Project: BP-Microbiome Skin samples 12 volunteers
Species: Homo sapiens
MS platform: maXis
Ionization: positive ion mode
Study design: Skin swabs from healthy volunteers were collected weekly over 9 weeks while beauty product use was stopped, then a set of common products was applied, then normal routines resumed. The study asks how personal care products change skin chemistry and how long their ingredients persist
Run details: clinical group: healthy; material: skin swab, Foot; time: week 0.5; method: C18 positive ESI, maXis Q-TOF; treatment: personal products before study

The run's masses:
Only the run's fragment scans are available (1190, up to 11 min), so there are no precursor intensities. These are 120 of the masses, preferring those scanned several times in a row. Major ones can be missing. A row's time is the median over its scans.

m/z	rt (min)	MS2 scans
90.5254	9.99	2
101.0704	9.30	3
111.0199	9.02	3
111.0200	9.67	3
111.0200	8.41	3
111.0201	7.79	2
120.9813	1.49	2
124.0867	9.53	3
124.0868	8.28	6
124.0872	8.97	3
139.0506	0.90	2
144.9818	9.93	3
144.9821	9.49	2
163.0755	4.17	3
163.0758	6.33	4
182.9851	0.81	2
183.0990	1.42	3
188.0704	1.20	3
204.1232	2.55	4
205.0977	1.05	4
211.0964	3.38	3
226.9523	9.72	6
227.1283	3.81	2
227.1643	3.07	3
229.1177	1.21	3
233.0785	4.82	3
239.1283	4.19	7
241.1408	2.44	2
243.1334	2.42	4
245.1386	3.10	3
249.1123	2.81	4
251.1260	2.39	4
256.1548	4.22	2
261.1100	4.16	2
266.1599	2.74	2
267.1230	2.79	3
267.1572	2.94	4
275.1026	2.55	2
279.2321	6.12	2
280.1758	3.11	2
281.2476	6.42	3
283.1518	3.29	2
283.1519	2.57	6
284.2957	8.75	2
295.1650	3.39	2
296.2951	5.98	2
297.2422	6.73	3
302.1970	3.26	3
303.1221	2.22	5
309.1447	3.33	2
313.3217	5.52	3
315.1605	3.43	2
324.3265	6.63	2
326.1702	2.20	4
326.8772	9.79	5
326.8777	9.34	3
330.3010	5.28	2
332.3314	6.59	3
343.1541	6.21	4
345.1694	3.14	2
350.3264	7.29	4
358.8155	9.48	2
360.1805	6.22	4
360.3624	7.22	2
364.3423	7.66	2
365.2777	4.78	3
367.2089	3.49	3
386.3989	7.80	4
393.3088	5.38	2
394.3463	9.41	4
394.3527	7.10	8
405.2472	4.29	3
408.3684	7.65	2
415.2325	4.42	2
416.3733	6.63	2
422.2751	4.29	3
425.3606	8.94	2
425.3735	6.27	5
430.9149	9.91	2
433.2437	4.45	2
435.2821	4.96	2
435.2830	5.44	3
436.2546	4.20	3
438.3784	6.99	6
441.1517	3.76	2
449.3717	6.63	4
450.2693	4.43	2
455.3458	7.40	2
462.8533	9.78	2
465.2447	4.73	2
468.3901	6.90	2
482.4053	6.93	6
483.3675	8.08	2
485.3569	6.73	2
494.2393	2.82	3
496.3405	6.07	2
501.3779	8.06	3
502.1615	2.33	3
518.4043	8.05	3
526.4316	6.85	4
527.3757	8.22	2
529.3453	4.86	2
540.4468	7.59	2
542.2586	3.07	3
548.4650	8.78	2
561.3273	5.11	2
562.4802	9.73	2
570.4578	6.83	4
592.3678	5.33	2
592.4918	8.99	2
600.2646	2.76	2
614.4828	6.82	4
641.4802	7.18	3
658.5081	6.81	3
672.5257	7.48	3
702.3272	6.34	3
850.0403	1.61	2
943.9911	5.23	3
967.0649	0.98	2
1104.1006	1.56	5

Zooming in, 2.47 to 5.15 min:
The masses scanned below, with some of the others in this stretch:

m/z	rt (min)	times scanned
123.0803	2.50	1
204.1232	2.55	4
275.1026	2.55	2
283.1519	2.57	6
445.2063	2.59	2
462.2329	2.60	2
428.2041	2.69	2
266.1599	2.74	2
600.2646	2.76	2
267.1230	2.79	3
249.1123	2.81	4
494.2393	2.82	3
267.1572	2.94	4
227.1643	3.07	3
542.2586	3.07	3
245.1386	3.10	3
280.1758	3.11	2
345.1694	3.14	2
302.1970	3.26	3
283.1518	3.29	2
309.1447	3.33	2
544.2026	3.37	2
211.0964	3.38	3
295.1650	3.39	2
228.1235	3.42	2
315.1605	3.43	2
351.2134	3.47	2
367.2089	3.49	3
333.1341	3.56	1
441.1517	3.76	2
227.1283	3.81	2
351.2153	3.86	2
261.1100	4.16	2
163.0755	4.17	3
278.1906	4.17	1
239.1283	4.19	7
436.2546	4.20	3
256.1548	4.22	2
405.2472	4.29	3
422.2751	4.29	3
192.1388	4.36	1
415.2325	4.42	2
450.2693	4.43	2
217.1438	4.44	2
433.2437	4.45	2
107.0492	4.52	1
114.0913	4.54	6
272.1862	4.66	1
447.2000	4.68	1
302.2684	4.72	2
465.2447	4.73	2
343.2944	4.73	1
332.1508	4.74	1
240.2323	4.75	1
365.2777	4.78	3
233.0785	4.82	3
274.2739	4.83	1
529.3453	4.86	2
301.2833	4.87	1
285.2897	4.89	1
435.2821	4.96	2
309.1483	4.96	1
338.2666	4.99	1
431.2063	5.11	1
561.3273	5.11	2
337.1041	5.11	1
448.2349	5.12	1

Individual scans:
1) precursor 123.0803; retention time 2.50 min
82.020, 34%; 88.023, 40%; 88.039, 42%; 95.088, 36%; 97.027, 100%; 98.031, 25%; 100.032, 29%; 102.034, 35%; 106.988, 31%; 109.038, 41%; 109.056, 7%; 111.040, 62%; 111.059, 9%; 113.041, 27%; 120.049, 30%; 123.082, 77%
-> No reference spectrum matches. No formula scored well.

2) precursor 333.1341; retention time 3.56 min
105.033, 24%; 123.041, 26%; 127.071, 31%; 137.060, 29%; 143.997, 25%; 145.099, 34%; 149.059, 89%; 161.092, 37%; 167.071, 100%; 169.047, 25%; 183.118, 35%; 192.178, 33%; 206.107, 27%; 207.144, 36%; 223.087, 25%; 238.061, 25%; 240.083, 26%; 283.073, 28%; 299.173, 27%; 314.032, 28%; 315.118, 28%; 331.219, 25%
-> Best ion formula, uncertain: C18H21O6+. Some main peaks are unassigned, so the spectrum may be mixed.

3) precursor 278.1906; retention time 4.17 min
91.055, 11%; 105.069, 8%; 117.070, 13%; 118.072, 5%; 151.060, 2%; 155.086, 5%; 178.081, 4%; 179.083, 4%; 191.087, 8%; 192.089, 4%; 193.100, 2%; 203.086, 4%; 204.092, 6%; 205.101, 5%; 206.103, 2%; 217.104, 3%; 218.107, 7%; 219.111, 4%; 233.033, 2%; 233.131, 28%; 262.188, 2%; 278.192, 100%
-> The ion is C20H24N+. Class: Dibenzocycloheptenes.
Peak formulas, by exact mass: 91.055 = C7H7+ (C13H17N lost); 105.069 = C8H9+ (C12H15N lost); 117.070 = C9H9+ (C11H15N lost); 155.086 = C12H11+ (C8H13N lost); 193.100 = C15H13+ (C5H11N lost); 205.101 = C16H13+ (C4H11N lost); 233.131 = C18H17+ (C2H7N lost); 278.192 = C20H24N+ precursor

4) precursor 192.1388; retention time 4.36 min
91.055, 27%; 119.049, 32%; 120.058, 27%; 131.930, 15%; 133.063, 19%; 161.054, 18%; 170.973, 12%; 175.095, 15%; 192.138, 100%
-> The ion is C12H18NO+.
Peak formulas, by exact mass: 91.055 = C7H7+ (C5H11NO lost); 119.049 = C8H7O+ (C4H11N lost); 133.063 = C9H9O+ (C3H9N lost); 192.138 = C12H18NO+ precursor

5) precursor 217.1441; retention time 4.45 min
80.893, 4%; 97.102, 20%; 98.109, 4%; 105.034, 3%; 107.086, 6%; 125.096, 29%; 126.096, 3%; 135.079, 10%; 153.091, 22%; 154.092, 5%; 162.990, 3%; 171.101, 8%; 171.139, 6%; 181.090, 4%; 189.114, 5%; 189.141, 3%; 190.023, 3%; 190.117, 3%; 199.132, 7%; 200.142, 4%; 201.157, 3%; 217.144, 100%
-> The ion is C11H21O4+.
Peak formulas, by exact mass: 97.102 = C7H13+ (C4H8O4 lost); 105.034 = C7H5O+; 107.086 = C8H11+; 125.096 = C8H13O+ (C3H8O3 lost); 135.079 = C9H11O+; 153.091 = C9H13O2+; 171.101 = C9H15O3+ (C2H6O lost); 171.139 = C10H19O2+ (CH2O2 lost); 199.132 = C11H19O3+ (H2O lost); 217.144 = C11H21O4+ precursor

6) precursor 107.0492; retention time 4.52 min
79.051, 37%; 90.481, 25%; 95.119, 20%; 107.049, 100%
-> Best ion formula, uncertain: C7H7O+. Possibly formed in the source.

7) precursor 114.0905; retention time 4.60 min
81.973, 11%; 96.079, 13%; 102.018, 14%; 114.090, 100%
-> The ion is C6H12NO+. This scan alone may not settle the call.

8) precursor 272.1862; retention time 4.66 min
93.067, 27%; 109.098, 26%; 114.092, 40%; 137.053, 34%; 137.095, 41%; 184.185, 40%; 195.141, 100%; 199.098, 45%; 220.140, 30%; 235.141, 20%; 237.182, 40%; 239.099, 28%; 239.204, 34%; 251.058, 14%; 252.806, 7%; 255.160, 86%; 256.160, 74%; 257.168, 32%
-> Best ion formula, uncertain: C14H26NO4+. This scan alone may not settle the call. Some main peaks are unassigned, so the spectrum may be mixed.

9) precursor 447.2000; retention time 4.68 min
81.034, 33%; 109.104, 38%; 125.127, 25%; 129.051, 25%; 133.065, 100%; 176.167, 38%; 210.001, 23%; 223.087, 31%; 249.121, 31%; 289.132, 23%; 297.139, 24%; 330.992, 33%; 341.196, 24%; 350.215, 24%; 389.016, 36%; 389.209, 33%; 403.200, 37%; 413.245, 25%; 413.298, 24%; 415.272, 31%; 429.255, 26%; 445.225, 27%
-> Best ion formula, uncertain: C24H31O8+. This scan alone may not settle the call. Some main peaks are unassigned, so the spectrum may be mixed.

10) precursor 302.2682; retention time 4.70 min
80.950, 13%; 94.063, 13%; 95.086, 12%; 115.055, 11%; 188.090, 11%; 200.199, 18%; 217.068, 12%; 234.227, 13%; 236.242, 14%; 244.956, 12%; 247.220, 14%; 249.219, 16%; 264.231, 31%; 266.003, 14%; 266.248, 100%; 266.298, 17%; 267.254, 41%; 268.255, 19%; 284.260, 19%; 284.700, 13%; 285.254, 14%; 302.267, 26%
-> Best ion formula, uncertain: C17H36NO3+.

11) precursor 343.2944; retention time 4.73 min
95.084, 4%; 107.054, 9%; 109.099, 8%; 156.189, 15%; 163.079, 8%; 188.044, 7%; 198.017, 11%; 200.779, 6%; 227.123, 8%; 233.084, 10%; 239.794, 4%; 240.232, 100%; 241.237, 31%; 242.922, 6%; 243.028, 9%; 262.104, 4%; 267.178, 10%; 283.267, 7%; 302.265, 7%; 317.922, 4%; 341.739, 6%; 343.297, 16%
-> The ion is C19H39N2O3+.
Peak formulas, by exact mass: 240.232 = C15H30NO+ (C4H9NO2 lost); 343.297 = C19H39N2O3+ precursor

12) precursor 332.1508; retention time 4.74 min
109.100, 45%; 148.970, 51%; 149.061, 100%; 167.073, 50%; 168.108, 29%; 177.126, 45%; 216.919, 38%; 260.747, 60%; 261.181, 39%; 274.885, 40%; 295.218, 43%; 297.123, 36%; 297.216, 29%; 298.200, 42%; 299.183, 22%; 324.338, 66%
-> Best ion formula, uncertain: C18H22NO5+. This scan alone may not settle the call. Some main peaks are unassigned, so the spectrum may be mixed.

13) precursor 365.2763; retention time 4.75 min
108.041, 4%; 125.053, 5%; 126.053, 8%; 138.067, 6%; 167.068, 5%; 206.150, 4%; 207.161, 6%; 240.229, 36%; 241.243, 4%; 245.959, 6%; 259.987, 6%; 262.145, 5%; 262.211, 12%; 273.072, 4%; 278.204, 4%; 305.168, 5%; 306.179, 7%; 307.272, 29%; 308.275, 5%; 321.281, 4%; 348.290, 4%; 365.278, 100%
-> Best ion formula, uncertain: C19H38N2NaO3+.

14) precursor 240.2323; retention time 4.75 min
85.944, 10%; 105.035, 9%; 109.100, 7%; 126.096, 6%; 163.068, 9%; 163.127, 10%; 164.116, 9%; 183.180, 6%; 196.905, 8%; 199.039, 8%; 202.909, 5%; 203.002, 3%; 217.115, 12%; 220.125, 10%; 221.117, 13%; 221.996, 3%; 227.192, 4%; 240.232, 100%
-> Best ion formula, uncertain: C15H30NO+. Possibly formed in the source.

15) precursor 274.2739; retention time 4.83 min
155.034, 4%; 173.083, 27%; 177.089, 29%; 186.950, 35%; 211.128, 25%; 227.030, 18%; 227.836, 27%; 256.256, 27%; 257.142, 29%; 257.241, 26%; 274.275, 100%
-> Best ion formula, uncertain: C16H36NO2+. This scan alone may not settle the call. Some main peaks are unassigned, so the spectrum may be mixed.

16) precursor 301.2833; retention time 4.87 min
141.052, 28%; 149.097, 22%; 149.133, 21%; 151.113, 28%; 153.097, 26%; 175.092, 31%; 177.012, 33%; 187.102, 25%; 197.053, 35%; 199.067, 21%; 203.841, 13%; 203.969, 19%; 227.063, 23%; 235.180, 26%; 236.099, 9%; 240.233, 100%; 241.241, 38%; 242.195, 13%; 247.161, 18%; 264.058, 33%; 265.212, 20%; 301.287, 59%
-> Best ion formula, uncertain: C17H37N2O2+. This scan alone may not settle the call. Some main peaks are unassigned, so the spectrum may be mixed.

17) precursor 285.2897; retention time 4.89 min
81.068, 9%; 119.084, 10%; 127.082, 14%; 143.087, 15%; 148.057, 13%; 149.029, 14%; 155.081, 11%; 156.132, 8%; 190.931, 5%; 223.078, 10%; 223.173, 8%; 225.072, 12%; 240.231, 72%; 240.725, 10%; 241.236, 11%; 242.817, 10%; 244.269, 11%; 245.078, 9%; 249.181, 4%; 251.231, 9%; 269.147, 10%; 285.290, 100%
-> Best ion formula, uncertain: C17H37N2O+.

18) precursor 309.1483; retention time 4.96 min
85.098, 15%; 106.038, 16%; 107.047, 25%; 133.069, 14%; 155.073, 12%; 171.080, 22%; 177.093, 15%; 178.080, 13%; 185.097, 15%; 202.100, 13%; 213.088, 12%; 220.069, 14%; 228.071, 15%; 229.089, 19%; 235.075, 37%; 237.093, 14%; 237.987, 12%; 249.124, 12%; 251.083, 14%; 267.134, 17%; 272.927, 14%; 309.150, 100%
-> Best ion formula, uncertain: C20H21O3+. This scan alone may not settle the call. Some main peaks are unassigned, so the spectrum may be mixed.

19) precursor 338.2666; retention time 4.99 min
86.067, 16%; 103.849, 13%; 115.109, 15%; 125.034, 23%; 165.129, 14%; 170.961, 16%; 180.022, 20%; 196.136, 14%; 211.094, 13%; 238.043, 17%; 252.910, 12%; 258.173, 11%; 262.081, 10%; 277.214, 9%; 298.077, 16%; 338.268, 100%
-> Best ion formula, uncertain: C18H37NNaO3+. This ion alone may not settle the call.

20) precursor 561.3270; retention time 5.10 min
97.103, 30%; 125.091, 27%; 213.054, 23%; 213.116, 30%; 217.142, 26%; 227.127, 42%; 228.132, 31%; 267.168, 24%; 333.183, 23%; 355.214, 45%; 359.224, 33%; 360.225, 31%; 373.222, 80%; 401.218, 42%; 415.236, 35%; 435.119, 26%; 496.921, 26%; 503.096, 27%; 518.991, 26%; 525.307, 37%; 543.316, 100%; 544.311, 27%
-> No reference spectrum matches. Tentative formulas, best first: C29H45N4O7+ 0.09. Mass differences fit H2O to 543.316, 2 H2O to 525.307.

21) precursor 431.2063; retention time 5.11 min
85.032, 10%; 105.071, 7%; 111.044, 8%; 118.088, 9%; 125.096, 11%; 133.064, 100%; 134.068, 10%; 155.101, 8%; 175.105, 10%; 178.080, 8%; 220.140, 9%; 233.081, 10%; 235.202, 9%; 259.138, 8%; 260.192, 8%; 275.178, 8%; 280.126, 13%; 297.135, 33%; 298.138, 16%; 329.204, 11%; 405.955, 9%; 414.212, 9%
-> Best ion formula, uncertain: C24H31O7+.
Peak formulas, by exact mass: 105.071 = C8H9+; 111.044 = C6H7O2+; 125.096 = C8H13O+; 133.064 = C9H9O+; 233.081 = C13H13O4+ (C11H18O3 lost); 275.178 = C21H23+ (C3H8O7 lost); 297.135 = C15H21O6+ (C9H10O lost)

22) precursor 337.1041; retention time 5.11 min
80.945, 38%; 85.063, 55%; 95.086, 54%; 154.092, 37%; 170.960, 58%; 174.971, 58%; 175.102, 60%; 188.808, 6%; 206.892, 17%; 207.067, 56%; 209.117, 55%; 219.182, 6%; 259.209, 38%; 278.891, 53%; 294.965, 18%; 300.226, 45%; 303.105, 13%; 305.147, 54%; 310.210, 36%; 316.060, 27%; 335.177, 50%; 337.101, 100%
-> Best ion formula, uncertain: C18H18NaO5+. This ion alone may not settle the call.

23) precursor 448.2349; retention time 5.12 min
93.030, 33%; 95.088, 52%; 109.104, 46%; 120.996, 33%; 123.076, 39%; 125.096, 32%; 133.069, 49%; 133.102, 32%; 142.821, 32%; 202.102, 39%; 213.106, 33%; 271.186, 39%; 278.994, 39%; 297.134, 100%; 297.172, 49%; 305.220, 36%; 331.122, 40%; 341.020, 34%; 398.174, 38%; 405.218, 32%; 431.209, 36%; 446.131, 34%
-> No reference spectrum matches. No formula scored well. Mass differences fit NH3 to 431.209. By mass alone: 133.102 C10H13+.

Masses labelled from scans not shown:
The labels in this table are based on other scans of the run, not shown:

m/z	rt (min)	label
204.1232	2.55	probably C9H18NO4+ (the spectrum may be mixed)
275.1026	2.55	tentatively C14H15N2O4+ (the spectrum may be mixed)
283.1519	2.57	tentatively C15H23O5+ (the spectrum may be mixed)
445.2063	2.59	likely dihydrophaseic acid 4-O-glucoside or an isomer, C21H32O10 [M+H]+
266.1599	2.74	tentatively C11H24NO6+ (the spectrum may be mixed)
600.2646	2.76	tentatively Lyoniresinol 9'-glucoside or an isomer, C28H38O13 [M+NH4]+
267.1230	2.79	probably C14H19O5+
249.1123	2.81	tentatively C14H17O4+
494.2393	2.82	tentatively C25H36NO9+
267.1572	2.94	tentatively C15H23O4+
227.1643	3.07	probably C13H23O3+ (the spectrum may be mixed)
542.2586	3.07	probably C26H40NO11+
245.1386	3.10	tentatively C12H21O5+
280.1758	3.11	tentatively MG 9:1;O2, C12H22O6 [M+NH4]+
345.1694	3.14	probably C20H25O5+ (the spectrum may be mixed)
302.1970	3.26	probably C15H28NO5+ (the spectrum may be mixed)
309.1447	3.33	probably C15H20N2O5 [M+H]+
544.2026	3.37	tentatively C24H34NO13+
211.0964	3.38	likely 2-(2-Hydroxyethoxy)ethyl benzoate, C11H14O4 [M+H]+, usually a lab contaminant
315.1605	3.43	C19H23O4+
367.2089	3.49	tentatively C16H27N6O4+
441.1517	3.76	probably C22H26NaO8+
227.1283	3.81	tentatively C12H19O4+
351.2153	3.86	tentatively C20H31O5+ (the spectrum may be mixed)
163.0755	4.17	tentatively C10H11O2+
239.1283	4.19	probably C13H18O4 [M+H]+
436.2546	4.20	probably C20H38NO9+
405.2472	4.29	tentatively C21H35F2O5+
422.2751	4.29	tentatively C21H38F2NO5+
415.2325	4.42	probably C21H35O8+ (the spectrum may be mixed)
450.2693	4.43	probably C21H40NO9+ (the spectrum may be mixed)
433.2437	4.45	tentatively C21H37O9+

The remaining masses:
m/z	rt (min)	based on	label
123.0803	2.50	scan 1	not assigned
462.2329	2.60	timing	probably [M+NH4]+ of the molecule that gives 445.2063 (likely dihydrophaseic acid 4-O-glucoside or an isomer)
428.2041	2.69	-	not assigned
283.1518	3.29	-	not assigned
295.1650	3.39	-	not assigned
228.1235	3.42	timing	probably [M+NH4]+ of the molecule that gives 211.0964 (likely 2-(2-Hydroxyethoxy)ethyl benzoate), usually a lab contaminant
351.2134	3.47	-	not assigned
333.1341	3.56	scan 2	tentatively C18H21O6+ (the spectrum may be mixed)
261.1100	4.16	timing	probably [M+Na]+ of the molecule that gives 239.1283 (C13H18O4)
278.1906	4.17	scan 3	C20H24N+
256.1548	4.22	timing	probably [M+NH4]+ of the molecule that gives 239.1283 (C13H18O4)
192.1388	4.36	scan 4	C12H18NO+
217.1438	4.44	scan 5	C11H21O4+
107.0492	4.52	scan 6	tentatively C7H7O+
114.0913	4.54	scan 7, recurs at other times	probably C6H12NO+ (perhaps background, or a peak's tail)
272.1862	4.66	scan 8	tentatively C14H26NO4+ (the spectrum may be mixed)
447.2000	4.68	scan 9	tentatively C24H31O8+ (the spectrum may be mixed)
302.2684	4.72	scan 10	tentatively C17H36NO3+
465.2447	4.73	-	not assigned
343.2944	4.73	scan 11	C19H39N2O3+
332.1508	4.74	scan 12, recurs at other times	tentatively C18H22NO5+ (the spectrum may be mixed) (perhaps background, or a peak's tail)
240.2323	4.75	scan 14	tentatively C15H30NO+
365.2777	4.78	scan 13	tentatively C19H38N2NaO3+
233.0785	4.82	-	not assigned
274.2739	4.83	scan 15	tentatively C16H36NO2+ (the spectrum may be mixed)
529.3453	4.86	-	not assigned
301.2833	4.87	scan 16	tentatively C17H37N2O2+ (the spectrum may be mixed)
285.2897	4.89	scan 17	tentatively C17H37N2O+
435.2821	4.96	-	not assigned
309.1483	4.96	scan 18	tentatively C20H21O3+ (the spectrum may be mixed)
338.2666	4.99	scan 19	tentatively C18H37NNaO3+
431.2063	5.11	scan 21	tentatively C24H31O7+
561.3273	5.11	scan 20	not assigned
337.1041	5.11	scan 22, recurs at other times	tentatively C18H18NaO5+ (perhaps background, or a peak's tail)
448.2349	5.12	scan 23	not assigned

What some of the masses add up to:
- At 2.59 min, 2 masses probably come from one molecule, likely dihydrophaseic acid 4-O-glucoside or an isomer (C21H32O10): 445.2063 [M+H]+ and 462.2329 [M+NH4]+.
- At 3.38 min, 2 masses probably come from one molecule, likely 2-(2-Hydroxyethoxy)ethyl benzoate (C11H14O4), usually a lab contaminant: 211.0964 [M+H]+ and 228.1235 [M+NH4]+.
- At 4.19 min, 3 masses probably come from one molecule, C13H18O4: 239.1283 [M+H]+, 261.1100 [M+Na]+ and 256.1548 [M+NH4]+.